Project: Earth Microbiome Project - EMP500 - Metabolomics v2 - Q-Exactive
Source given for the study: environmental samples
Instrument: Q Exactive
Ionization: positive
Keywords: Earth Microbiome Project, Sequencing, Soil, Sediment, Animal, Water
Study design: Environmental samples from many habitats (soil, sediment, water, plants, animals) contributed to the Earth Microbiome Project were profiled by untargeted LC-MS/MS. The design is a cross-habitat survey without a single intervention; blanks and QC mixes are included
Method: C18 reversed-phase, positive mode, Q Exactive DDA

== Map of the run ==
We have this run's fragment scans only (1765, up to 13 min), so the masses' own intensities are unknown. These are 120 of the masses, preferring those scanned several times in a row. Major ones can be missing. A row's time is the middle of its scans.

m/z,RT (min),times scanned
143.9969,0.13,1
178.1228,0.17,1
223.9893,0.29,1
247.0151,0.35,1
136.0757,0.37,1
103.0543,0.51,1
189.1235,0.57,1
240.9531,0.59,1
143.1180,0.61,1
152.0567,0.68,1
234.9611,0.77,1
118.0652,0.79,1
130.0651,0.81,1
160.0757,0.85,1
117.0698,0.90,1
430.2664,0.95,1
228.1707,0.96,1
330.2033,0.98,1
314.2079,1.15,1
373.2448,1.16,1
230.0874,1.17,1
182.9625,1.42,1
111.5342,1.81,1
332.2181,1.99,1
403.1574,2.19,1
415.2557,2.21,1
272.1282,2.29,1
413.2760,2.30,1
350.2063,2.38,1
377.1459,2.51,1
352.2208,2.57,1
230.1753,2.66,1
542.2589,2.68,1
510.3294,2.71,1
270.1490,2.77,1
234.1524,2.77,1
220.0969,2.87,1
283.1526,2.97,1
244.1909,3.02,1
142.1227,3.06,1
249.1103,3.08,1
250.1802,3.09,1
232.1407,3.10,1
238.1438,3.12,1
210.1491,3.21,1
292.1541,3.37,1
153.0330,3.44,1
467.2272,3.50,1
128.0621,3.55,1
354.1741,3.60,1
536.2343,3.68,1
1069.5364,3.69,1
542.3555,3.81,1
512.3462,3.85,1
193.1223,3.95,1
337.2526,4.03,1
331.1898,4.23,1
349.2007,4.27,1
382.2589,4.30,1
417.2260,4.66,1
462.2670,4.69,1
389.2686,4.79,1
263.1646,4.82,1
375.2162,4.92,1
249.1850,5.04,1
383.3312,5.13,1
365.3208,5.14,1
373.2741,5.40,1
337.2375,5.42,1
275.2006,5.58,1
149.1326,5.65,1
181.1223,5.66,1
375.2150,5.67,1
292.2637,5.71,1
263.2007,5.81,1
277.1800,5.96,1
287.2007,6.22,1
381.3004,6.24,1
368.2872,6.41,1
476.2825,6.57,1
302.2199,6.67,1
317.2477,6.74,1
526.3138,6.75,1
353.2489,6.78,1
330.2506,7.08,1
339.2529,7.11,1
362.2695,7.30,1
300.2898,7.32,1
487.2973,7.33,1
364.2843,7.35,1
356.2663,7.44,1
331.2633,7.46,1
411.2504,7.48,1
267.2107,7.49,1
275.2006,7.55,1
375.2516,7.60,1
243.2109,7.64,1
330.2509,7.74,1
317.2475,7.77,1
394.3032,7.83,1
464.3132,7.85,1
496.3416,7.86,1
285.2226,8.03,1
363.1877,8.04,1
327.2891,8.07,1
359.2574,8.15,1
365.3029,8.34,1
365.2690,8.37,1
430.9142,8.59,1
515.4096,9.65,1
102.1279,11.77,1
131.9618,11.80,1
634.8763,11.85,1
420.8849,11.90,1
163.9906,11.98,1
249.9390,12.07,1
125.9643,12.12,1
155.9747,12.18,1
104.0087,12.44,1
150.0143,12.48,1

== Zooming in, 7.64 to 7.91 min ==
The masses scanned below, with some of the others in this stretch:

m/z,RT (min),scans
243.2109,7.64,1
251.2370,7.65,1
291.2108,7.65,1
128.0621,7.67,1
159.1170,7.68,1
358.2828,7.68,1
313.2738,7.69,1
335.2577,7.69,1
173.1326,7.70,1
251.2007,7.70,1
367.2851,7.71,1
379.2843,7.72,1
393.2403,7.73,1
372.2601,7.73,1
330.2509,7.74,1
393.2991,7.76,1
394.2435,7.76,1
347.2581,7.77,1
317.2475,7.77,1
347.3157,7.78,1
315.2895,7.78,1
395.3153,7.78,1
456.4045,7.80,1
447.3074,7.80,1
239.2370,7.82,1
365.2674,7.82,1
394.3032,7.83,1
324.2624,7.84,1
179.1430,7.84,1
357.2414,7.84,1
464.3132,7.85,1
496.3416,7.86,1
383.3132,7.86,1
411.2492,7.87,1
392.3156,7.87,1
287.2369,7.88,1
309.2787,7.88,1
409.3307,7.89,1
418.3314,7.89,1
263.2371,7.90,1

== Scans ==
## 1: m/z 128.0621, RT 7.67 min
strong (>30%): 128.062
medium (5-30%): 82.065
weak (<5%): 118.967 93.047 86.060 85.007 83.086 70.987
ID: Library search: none. No confident formula.

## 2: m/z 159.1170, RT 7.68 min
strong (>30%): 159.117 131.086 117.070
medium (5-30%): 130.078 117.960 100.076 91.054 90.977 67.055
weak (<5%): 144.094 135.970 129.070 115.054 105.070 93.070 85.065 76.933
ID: Composition C12H15+; not identified further. A better scan would help confirm this. (p = 0.97)

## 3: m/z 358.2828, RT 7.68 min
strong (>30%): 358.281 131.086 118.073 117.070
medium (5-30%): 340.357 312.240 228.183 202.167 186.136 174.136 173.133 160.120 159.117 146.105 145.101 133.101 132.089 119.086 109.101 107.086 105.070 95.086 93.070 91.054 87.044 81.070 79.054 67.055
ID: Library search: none. No confident formula. Fragments with one fitting formula: 145.101 C11H13+, 117.070 C9H9+, 95.086 C7H11+, 81.070 C6H9+, 67.055 C5H7+.

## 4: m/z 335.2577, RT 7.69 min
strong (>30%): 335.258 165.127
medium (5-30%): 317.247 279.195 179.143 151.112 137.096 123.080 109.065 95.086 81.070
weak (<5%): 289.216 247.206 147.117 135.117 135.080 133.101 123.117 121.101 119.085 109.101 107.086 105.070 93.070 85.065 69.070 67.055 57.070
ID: Peaks explained: 179.143 C12H19O+, 165.127 C11H17O+, 137.096 C9H13O+, 123.080 C8H11O+. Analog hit: FA 18:4 ethyl ester | [M+H]+ | delta +30.0106 | +CH2O. That gives C21H34O3 ([M+H]+). The formula is firmer than the structure.

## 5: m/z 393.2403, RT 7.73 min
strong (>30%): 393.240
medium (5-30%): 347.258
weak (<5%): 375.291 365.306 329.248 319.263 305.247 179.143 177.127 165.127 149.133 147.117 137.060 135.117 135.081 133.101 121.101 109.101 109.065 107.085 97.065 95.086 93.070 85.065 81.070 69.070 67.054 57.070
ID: Composition C24H34NaO3+; not identified further. Another ion of the same compound would help confirm this.

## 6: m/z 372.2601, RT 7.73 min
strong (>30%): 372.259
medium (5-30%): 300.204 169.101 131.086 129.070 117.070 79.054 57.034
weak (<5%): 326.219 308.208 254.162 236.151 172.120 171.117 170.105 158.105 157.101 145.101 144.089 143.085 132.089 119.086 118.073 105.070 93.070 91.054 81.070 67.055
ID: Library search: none. No confident formula. Neutral losses: C2H6O to 326.219. Fragments with one fitting formula: 169.101 C13H13+, 129.070 C10H9+, 117.070 C9H9+, 79.054 C6H7+, 57.034 C3H5O+.

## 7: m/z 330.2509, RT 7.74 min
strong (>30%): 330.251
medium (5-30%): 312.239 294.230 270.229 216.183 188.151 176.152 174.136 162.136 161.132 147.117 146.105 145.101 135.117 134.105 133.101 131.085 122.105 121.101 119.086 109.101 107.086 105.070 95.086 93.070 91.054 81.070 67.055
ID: Composition C22H33O2+; not identified further. The selected precursor is its M+1 isotope peak. (p = 0.98)

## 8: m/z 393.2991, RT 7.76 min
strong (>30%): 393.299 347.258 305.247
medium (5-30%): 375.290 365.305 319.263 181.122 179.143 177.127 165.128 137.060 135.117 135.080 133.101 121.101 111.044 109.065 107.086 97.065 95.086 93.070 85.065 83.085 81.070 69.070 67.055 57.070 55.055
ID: Composition C24H41O4+; not identified further. (p = 0.99)

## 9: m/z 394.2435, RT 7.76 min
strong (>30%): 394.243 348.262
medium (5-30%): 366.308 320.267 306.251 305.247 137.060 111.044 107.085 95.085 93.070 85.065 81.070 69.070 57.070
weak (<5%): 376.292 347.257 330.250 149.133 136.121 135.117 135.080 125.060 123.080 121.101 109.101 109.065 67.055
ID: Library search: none. No confident formula. Fragments with one fitting formula: 111.044 C6H7O2+, 107.085 C8H11+, 95.085 C7H11+, 85.065 C5H9O+, 69.070 C5H9+.

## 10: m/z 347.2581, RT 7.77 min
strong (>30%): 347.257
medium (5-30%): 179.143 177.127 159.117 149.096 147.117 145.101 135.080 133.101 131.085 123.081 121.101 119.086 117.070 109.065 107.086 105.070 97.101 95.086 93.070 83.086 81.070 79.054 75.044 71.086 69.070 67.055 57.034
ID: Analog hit: FA 18:3;O2 | [M+H-H2O]+ | delta +54.0470 | +C4H6. Ion formula C22H35O3+. The scaffold is a hypothesis.

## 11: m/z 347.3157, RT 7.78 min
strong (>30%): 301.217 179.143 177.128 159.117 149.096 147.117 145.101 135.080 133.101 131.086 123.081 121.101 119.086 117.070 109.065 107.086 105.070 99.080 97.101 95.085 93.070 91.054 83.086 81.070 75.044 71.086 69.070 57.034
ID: C20H43O4+; most likely C20H42O4 as [M+H]+. No structure assigned. A better scan would help confirm this. (p = 0.92)

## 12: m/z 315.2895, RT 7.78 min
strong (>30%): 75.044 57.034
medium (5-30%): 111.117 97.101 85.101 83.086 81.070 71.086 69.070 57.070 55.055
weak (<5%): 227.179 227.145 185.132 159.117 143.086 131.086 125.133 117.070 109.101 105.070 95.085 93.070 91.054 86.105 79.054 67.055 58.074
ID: Assigned product ions: 97.101 C7H13+, 83.086 C6H11+, 75.044 C3H7O2+, 69.070 C5H9+, 57.070 C4H9+, 57.034 C3H5O+. Likely the lipid MG O-16:1 (C19H38O3, [M+H]+). (p = 0.74)

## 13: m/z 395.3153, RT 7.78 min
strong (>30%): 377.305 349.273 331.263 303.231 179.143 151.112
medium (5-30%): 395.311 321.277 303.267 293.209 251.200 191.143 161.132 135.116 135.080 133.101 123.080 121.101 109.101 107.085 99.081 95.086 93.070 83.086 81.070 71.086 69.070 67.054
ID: Composition C24H43O4+; not identified further. (p = 0.97)

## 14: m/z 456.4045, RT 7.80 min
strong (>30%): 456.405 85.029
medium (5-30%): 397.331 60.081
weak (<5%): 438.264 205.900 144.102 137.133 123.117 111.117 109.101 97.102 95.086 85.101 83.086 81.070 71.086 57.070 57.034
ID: Peaks explained: 397.331 C24H45O4+, 85.029 C4H5O2+, 60.081 C3H10N+. CAR 20:0, C27H53NO4, [M+H]+; acylcarnitine by its class-specific fragments.

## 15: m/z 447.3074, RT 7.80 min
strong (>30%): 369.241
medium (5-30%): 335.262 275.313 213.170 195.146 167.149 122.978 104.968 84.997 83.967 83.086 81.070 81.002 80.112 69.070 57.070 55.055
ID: Ion formula probably C25H44NaO5+. A better scan would help confirm this. (p = 0.71)

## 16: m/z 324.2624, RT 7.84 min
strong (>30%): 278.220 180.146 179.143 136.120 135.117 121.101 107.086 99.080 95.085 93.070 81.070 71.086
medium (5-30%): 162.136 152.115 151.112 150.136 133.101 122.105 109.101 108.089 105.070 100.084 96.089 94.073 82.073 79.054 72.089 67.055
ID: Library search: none. No confident formula. Neutral losses: C2H6O to 278.220. Fragments with one fitting formula: 121.101 C9H13+, 99.080 C6H11O+, 93.070 C7H9+, 81.070 C6H9+, 71.086 C5H11+.

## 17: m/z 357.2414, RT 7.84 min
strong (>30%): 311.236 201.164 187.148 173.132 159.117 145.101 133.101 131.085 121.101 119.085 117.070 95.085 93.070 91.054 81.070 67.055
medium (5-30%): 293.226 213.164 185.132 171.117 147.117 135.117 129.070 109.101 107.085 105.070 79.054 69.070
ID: Ion formula probably C23H33O3+. A better scan would help confirm this. (p = 0.83)

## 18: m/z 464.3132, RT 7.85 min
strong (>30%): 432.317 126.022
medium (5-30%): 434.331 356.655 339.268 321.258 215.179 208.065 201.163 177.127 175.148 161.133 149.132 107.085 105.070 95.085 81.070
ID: Ion formula probably C23H47NO6P+. Another ion of the same compound would help confirm this. (p = 0.66)

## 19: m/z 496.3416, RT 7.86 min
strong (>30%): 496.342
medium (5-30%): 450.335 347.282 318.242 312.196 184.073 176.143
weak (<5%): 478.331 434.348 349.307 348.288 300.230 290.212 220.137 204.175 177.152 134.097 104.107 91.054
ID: Ion formula probably C31H46NO4+. (p = 0.70)

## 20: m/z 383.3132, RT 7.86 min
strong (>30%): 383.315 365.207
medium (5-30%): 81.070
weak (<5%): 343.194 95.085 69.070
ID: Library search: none. No confident formula. Fragments with one fitting formula: 95.085 C7H11+, 81.070 C6H9+, 69.070 C5H9+.

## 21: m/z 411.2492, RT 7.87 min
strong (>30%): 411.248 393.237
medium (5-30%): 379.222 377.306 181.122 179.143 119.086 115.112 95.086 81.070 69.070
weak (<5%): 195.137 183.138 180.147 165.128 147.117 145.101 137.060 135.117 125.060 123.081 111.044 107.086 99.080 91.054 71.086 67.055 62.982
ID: Ion formula probably C24H36NaO4+. A better scan would help confirm this.

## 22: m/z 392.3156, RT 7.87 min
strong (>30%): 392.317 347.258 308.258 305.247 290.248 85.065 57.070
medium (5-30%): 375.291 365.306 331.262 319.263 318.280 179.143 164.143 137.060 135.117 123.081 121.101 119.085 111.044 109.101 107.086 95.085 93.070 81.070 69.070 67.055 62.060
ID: C24H42NO3+; most likely C24H41NO3 as [M+H]+. No structure assigned. (p = 0.82)

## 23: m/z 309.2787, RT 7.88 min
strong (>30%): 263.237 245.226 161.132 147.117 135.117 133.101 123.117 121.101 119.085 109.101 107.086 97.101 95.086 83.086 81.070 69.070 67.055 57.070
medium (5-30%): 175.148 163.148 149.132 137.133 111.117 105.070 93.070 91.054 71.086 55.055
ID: Fragments: 263.237 C18H31O+, 245.226 C18H29+, 97.101 C7H13+, 95.086 C7H11+, 83.086 C6H11+, 81.070 C6H9+. Lipid FA 18:2 ethyl ester (C20H36O2, [M+H]+), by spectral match. Belongs to fatty acid ester.

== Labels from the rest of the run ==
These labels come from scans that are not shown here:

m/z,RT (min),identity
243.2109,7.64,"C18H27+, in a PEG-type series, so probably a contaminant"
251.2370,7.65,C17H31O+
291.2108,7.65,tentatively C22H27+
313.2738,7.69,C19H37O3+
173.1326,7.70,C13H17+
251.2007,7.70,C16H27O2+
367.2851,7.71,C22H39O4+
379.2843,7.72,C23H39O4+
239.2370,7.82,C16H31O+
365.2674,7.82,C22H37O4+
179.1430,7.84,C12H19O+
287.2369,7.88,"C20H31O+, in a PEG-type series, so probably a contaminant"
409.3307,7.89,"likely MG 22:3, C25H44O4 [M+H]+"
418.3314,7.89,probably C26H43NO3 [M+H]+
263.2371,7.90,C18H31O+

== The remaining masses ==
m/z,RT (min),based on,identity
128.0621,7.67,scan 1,unassigned
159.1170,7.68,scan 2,probably C12H15+
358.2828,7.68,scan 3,unassigned
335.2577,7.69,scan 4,probably C21H34O3 [M+H]+
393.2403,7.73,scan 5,probably C24H34NaO3+
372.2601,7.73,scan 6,unassigned
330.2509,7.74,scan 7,perhaps an isotope peak of C22H33O2+
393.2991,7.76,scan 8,C24H41O4+
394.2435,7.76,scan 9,unassigned
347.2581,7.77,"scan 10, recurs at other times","C22H35O3+ (perhaps background, or a peak's tail)"
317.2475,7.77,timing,probably [M+H-H2O]+ of the molecule that gives 335.2577 (C21H34O3)
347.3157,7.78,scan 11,probably C20H42O4 [M+H]+
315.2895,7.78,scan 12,"likely MG O-16:1, C19H38O3 [M+H]+"
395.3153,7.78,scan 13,C24H43O4+
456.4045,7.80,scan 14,"CAR 20:0, C27H53NO4 [M+H]+"
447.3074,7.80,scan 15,tentatively C25H44NaO5+
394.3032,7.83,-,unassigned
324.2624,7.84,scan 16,unassigned
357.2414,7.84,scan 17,tentatively C23H33O3+
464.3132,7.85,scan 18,tentatively C23H47NO6P+
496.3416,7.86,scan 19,tentatively C31H46NO4+
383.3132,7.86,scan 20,unassigned
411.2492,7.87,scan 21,tentatively C24H36NaO4+
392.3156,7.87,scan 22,probably C24H41NO3 [M+H]+
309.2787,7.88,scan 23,"putatively FA 18:2 ethyl ester, C20H36O2 [M+H]+"

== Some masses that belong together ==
- At 7.69 min, 2 masses probably come from one molecule, C21H34O3: 335.2577 [M+H]+ and 317.2475 [M+H-H2O]+.